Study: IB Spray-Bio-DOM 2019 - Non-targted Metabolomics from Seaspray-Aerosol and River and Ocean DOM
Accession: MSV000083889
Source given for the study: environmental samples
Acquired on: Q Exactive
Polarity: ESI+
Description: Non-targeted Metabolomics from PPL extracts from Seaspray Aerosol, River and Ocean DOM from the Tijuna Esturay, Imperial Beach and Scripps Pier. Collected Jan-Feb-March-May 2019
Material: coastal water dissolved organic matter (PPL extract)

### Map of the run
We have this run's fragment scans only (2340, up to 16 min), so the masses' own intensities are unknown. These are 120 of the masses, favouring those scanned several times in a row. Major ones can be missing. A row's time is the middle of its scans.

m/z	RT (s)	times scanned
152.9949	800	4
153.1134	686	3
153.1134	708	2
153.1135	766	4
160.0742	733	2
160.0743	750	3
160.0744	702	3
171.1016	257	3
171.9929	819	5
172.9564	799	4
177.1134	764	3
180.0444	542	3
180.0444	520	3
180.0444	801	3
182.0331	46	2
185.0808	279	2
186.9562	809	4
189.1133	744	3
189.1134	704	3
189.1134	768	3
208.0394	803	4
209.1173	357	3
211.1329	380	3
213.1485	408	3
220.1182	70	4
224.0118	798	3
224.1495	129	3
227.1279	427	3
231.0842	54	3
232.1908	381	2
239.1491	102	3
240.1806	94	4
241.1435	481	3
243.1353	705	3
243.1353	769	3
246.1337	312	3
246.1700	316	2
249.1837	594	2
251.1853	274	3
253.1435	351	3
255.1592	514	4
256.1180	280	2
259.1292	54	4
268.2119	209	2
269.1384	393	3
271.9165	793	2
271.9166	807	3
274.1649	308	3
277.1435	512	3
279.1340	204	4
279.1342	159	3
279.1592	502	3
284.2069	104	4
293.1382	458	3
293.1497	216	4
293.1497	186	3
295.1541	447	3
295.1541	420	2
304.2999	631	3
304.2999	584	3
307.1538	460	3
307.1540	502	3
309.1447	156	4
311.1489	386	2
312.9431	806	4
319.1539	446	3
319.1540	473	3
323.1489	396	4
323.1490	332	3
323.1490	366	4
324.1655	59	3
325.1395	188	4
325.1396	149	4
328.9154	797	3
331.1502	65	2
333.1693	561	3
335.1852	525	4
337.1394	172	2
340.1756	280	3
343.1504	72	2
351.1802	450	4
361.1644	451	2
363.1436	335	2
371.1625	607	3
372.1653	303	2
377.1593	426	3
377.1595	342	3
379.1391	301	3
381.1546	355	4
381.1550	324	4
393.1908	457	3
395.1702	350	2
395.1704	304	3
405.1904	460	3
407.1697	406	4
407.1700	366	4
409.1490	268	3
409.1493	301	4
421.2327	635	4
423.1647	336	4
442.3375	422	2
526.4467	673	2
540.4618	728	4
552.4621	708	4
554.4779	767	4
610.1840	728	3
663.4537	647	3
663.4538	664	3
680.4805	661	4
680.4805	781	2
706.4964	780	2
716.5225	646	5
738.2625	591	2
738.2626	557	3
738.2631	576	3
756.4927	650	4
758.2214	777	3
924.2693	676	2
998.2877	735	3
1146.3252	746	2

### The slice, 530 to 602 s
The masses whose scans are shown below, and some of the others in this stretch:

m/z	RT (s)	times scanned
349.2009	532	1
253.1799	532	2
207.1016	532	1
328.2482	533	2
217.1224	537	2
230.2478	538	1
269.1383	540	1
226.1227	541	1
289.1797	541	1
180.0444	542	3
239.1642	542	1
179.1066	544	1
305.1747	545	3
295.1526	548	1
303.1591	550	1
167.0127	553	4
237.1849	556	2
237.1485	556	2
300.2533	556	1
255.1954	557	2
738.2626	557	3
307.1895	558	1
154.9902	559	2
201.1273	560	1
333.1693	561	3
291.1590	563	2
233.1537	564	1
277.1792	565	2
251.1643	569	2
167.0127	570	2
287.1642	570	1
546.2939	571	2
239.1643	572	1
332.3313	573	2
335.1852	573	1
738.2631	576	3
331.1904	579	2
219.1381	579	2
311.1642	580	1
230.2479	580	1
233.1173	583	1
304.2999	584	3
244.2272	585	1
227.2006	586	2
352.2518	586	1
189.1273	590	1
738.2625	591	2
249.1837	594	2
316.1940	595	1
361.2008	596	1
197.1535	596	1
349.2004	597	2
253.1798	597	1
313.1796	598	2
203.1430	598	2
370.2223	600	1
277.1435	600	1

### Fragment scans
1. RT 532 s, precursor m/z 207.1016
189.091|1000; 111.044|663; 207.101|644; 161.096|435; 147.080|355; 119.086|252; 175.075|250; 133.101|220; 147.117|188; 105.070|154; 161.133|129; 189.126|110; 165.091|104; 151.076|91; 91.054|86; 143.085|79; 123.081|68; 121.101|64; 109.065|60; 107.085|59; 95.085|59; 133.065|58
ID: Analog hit: Terrecyclic Acid | C=C1C(=O)CC2C3CCC(C(=O)O)C12CC3(C)C | [M+H]+ | delta -42.0470 | -C3H6. Ion C12H15O3+, neutral C12H14O3. The link is tentative.
Peaks:
m/z 207.101 C12H15O3+ (precursor)
m/z 189.091 C12H13O2+ (loss of H2O)
m/z 175.075 C11H11O2+ (loss of CH4O)
m/z 165.091 C10H13O2+ (loss of C2H2O)
m/z 161.096 C11H13O+ (loss of CH2O2)
m/z 151.076 C9H11O2+ (loss of C3H4O)
m/z 147.080 C10H11O+ (loss of C2H4O2)
m/z 143.085 C11H11+ (loss of CH2O2 + H2O)
m/z 133.101 C10H13+ (loss of C2H2O3)
m/z 133.065 C9H9O+ (loss of C3H6O2)
m/z 123.081 C8H11O+ (loss of C4H4O2)
m/z 121.101 C9H13+ (loss of C3H2O3)
m/z 119.086 C9H11+ (loss of C3H4O3)
m/z 111.044 C6H7O2+ (loss of C6H8O)
m/z 109.065 C7H9O+ (loss of C5H6O2)
m/z 107.085 C8H11+
m/z 105.070 C8H9+
m/z 95.085 C7H11+
m/z 91.054 C7H7+

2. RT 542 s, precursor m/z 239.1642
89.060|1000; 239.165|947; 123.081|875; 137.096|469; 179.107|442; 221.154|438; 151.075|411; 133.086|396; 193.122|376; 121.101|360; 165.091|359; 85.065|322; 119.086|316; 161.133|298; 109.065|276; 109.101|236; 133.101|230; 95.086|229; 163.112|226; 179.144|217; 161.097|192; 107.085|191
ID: The ion is C14H23O3+. A better scan would help confirm this. Estimated probability 0.98.
Peaks:
m/z 239.165 C14H23O3+ (precursor)
m/z 221.154 C14H21O2+ (loss of H2O)
m/z 193.122 C12H17O2+ (loss of C2H6O)
m/z 179.144 C12H19O+ (loss of C2H4O2)
m/z 179.107 C11H15O2+ (loss of C3H8O)
m/z 165.091 C10H13O2+ (loss of C4H10O)
m/z 163.112 C11H15O+ (loss of C3H8O2)
m/z 161.133 C12H17+ (loss of C2H6O3)
m/z 161.097 C11H13O+
m/z 151.075 C9H11O2+ (loss of C5H12O)
m/z 137.096 C9H13O+
m/z 133.101 C10H13+
m/z 123.081 C8H11O+
m/z 121.101 C9H13+
m/z 119.086 C9H11+
m/z 109.101 C8H13+
m/z 109.065 C7H9O+
m/z 107.085 C8H11+
m/z 95.086 C7H11+
m/z 85.065 C5H9O+

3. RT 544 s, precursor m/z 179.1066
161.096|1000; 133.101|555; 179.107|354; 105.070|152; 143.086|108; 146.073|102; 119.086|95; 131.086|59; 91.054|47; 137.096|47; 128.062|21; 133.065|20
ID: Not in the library, but it fragments like 1-acetyl-2,4-dimethoxybenzene (COc1ccc(C(C)=O)c(OC)c1) offset by -1.9793 = +CH2 -O. Likely C11H14O2, observed as [M+H]+. The scaffold is a hypothesis.
Peaks:
m/z 179.107 C11H15O2+ (precursor)
m/z 161.096 C11H13O+ (loss of H2O)
m/z 146.073 C10H10O+•
m/z 137.096 C9H13O+ (loss of C2H2O)
m/z 133.101 C10H13+ (loss of CH2O2)
m/z 119.086 C9H11+ (loss of C2H4O2)
m/z 105.070 C8H9+ (loss of C3H6O2)

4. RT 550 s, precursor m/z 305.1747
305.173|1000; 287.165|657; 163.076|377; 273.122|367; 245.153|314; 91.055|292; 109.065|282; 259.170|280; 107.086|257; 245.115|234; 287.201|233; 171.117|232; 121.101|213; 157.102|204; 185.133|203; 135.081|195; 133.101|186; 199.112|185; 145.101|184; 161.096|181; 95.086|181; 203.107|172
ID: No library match. No formula scored well. Mass differences fit H2O to 287.165, CH2O2 to 259.170, C2H4O2 to 245.153. Low-mass fragments fit 171.117 C13H15+, 157.102 C12H13+, 145.101 C11H13+, 135.081 C9H11O+, 133.101 C10H13+, 121.101 C9H13+, 109.065 C7H9O+, 107.086 C8H11+, 95.086 C7H11+, 91.055 C7H7+. Commonly read as 91.055 (benzyl or tropylium), though other structures fit.

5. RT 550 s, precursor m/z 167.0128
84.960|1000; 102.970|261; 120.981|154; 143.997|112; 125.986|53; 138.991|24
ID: Reads as inorganic or metal-containing ion. Estimated probability 0.80.

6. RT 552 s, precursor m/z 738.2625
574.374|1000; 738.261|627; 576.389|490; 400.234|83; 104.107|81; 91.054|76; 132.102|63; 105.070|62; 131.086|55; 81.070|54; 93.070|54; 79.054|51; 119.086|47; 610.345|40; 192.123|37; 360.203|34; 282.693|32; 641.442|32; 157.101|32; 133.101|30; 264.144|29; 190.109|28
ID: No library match. No formula scored well. Low-mass fragments fit 132.102 C6H14NO2+, 131.086 C10H11+, 105.070 C8H9+, 104.107 C5H14NO+, 93.070 C7H9+, 91.054 C7H7+, 81.070 C6H9+, 79.054 C6H7+.

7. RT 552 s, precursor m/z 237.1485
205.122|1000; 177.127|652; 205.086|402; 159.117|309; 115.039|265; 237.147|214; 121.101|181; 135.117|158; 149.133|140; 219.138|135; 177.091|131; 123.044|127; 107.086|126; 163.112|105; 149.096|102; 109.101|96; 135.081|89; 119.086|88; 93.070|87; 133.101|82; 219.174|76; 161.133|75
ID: C14H21O3+; most likely C14H20O3 as [M+H]+. No structure assigned. Estimated probability 0.88.
Peaks:
m/z 237.147 C14H21O3+ (precursor)
m/z 219.138 C14H19O2+ (loss of H2O)
m/z 205.122 C13H17O2+ (loss of CH4O)
m/z 177.127 C12H17O+ (loss of C2H4O2)
m/z 177.091 C11H13O2+ (loss of C3H8O)
m/z 163.112 C11H15O+ (loss of C3H6O2)
m/z 161.133 C12H17+ (loss of C2H4O3)
m/z 159.117 C12H15+ (loss of C2H6O3)
m/z 149.133 C11H17+ (loss of C3H4O3)
m/z 149.096 C10H13O+ (loss of C4H8O2)
m/z 135.117 C10H15+
m/z 135.081 C9H11O+
m/z 133.101 C10H13+
m/z 123.044 C7H7O2+
m/z 121.101 C9H13+
m/z 119.086 C9H11+
m/z 115.039 C5H7O3+
m/z 109.101 C8H13+
m/z 107.086 C8H11+
m/z 93.070 C7H9+

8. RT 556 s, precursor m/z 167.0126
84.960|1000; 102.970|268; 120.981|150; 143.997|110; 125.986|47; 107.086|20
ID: Reads as inorganic or metal-containing ion. Estimated probability 0.80.

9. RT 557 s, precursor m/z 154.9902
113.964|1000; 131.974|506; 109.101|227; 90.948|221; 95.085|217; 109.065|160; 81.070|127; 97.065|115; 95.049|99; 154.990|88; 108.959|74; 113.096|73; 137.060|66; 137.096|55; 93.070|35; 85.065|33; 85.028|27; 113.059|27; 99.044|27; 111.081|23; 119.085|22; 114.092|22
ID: Probably not a sample metabolite as such: iron adduct ion, FeC4H7N2O+. Estimated probability 0.92.

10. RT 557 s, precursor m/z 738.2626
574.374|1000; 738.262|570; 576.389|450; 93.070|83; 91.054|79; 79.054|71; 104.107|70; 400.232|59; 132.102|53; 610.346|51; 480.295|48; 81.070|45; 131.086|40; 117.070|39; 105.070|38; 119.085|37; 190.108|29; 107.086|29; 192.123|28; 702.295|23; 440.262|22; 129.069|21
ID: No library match. No formula scored well. Low-mass fragments fit 132.102 C6H14NO2+, 104.107 C5H14NO+, 93.070 C7H9+, 91.054 C7H7+, 79.054 C6H7+.

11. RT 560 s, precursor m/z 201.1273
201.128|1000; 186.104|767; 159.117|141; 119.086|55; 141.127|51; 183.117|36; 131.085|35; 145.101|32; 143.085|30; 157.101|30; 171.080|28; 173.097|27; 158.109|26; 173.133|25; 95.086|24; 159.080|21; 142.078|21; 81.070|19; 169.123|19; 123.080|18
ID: The ion is C14H17O+. Estimated probability 0.97.
Peaks:
m/z 201.128 C14H17O+ (precursor)
m/z 186.104 C13H14O+•
m/z 183.117 C14H15+ (loss of H2O)
m/z 159.117 C12H15+ (loss of C2H2O)
m/z 145.101 C11H13+ (loss of C3H4O)
m/z 131.085 C10H11+ (loss of C4H6O)
m/z 119.086 C9H11+ (loss of C5H6O)

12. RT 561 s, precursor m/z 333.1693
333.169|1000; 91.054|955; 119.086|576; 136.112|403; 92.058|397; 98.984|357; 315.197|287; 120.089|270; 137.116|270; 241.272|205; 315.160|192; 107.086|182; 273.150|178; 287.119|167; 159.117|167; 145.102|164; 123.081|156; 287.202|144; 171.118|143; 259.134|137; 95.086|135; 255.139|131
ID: The ion is C19H25O5+. A better scan would help confirm this. Estimated probability 0.96.
Chance of each structure for C19H24O5 [M+H]+:
CCOc1ccc(C2C(C(C)=O)C(=O)CC(C)(O)C2C(C)=O)cc1 (13%)
none of these (87%)
Peaks:
m/z 333.169 C19H25O5+ (precursor)
m/z 315.160 C19H23O4+ (loss of H2O)
m/z 171.118 C13H15+
m/z 159.117 C12H15+
m/z 145.102 C11H13+
m/z 123.081 C8H11O+
m/z 119.086 C9H11+
m/z 107.086 C8H11+
m/z 95.086 C7H11+
m/z 91.054 C7H7+

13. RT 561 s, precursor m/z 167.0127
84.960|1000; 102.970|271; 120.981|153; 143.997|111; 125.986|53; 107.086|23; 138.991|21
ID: Reads as inorganic or metal-containing ion. Estimated probability 0.80.

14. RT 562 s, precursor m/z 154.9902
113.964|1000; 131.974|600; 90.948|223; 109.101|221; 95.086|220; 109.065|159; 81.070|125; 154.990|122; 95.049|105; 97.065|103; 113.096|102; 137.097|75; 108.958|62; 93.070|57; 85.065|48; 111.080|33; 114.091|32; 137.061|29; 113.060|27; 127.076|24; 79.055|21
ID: Probably not a sample metabolite as such: iron adduct ion, FeC4H7N2O+. Estimated probability 0.92.

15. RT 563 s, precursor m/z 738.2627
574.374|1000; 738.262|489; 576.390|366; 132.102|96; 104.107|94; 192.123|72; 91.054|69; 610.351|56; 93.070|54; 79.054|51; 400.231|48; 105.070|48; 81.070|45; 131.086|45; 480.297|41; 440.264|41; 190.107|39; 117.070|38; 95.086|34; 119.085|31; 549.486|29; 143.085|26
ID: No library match. No formula scored well. Low-mass fragments fit 132.102 C6H14NO2+, 104.107 C5H14NO+, 93.070 C7H9+, 91.054 C7H7+, 79.054 C6H7+.

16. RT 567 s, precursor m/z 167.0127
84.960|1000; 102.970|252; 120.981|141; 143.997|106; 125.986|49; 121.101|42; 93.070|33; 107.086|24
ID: Reads as inorganic or metal-containing ion. Estimated probability 0.80.

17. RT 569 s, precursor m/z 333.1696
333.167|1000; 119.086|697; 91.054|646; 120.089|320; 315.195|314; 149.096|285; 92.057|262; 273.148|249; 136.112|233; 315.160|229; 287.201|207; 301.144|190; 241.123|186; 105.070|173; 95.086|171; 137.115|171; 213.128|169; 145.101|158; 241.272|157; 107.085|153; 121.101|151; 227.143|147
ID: Ion formula probably C19H25O5+. The call may need more than this one scan. Estimated probability 0.70.
Peaks:
m/z 333.167 C19H25O5+ (precursor)
m/z 315.160 C19H23O4+ (loss of H2O)
m/z 301.144 C18H21O4+ (loss of CH4O)
m/z 273.148 C17H21O3+ (loss of C2H4O2)
m/z 241.123 C16H17O2+ (loss of C3H8O3)
m/z 227.143 C16H19O+
m/z 213.128 C15H17O+
m/z 149.096 C10H13O+
m/z 145.101 C11H13+
m/z 121.101 C9H13+
m/z 119.086 C9H11+
m/z 107.085 C8H11+
m/z 105.070 C8H9+
m/z 95.086 C7H11+
m/z 91.054 C7H7+

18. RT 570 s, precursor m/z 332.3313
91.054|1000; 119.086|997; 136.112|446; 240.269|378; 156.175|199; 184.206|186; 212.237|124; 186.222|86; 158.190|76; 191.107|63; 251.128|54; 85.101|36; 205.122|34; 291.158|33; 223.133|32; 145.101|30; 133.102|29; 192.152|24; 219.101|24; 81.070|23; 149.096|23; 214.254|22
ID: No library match. Formula candidates: C23H42N+, score 0.85. Under C23H42N+: fragments: 240.269 C16H34N+, 212.237 C14H30N+, 186.222 C12H28N+, 184.206 C12H26N+, 158.190 C10H24N+, 156.175 C10H22N+, 136.112 C9H14N+, 119.086 C9H11+, 91.054 C7H7+.

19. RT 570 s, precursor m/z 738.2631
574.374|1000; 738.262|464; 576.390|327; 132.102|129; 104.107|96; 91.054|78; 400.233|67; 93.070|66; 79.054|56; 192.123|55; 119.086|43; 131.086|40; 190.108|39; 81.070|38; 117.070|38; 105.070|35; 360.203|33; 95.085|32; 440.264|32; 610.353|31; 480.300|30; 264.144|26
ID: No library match. No formula scored well. Low-mass fragments fit 132.102 C6H14NO2+, 104.107 C5H14NO+, 93.070 C7H9+, 91.054 C7H7+, 79.054 C6H7+.

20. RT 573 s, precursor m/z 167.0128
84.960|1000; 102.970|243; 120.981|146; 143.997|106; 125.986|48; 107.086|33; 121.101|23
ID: Reads as inorganic or metal-containing ion. Estimated probability 0.80.

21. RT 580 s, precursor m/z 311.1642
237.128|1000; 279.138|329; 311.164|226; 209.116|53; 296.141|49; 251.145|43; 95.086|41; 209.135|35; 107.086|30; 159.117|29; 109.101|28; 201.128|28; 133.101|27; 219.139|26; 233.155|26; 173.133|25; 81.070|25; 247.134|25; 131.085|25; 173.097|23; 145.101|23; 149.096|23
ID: The ion is C20H23O3+. Estimated probability 1.00.
Peaks:
m/z 311.164 C20H23O3+ (precursor)
m/z 279.138 C19H19O2+ (loss of CH4O)
m/z 237.128 C17H17O+ (loss of C3H6O2)
m/z 95.086 C7H11+

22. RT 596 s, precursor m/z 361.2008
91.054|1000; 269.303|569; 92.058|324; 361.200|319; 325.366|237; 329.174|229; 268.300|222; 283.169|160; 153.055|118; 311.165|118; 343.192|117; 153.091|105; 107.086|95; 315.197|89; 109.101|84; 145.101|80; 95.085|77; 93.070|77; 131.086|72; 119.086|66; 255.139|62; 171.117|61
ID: The ion is C21H29O5+.

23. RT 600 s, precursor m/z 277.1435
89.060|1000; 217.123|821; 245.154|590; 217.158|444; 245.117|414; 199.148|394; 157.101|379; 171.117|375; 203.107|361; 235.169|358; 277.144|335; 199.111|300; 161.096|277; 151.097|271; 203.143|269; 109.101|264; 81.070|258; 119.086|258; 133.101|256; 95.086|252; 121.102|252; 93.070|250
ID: The ion is C16H21O4+. A better scan would help confirm this. Estimated probability 0.97.
Peaks:
m/z 277.144 C16H21O4+ (precursor)
m/z 245.117 C15H17O3+ (loss of CH4O)
m/z 217.123 C14H17O2+ (loss of C2H4O2)
m/z 203.143 C14H19O+ (loss of C2H2O3)
m/z 203.107 C13H15O2+ (loss of C3H6O2)
m/z 199.148 C15H19+ (loss of CH2O4)
m/z 199.111 C14H15O+ (loss of C2H6O3)
m/z 171.117 C13H15+
m/z 161.096 C11H13O+
m/z 157.101 C12H13+
m/z 151.097 C6H15O4+
m/z 133.101 C10H13+
m/z 121.102 C9H13+
m/z 119.086 C9H11+
m/z 109.101 C8H13+
m/z 95.086 C7H11+
m/z 93.070 C7H9+
m/z 81.070 C6H9+

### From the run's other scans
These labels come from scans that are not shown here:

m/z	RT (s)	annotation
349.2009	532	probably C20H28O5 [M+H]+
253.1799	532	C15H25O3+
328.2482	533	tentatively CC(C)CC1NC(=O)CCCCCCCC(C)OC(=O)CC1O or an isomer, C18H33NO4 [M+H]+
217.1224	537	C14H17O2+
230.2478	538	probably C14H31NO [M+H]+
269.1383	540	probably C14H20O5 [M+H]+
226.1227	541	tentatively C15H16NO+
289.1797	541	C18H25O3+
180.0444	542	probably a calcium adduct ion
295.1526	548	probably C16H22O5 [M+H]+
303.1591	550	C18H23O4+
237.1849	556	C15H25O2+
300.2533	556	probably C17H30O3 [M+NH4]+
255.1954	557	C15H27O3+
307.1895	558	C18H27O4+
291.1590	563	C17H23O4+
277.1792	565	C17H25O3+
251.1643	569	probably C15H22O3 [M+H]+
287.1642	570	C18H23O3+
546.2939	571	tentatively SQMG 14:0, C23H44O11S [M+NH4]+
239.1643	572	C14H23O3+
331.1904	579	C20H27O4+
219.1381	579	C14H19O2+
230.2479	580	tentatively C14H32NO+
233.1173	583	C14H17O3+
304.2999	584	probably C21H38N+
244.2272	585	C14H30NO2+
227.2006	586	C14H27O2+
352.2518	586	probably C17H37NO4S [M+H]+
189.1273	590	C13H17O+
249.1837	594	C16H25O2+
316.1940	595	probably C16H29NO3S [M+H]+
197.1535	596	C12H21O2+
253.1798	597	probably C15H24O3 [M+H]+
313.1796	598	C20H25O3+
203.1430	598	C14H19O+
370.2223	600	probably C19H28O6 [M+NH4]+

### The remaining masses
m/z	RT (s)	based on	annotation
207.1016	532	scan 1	probably C12H14O3 [M+H]+
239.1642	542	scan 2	probably C14H23O3+
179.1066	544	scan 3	probably C11H14O2 [M+H]+
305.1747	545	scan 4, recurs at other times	unassigned (perhaps background, or a peak's tail)
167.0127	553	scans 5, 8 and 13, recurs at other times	probably an inorganic or metal-containing ion (perhaps background, or a peak's tail)
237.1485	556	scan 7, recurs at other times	probably C14H20O3 [M+H]+ (perhaps background, or a peak's tail)
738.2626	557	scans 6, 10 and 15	unassigned
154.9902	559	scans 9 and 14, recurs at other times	probably an iron adduct ion (perhaps background, or a peak's tail)
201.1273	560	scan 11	C14H17O+
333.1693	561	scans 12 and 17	probably C19H25O5+
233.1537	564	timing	probably [M+H-H2O]+ of the molecule that gives 251.1643 (C15H22O3)
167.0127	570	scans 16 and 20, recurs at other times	probably an inorganic or metal-containing ion (perhaps background, or a peak's tail)
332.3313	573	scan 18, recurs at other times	unassigned (perhaps background, or a peak's tail)
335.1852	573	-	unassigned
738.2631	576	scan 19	unassigned
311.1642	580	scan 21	C20H23O3+
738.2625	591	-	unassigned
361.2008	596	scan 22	probably C21H29O5+
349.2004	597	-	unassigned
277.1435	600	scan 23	probably C16H21O4+

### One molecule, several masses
- At 569 s, 2 masses probably come from one molecule, C15H22O3: 251.1643 [M+H]+ and 233.1537 [M+H-H2O]+.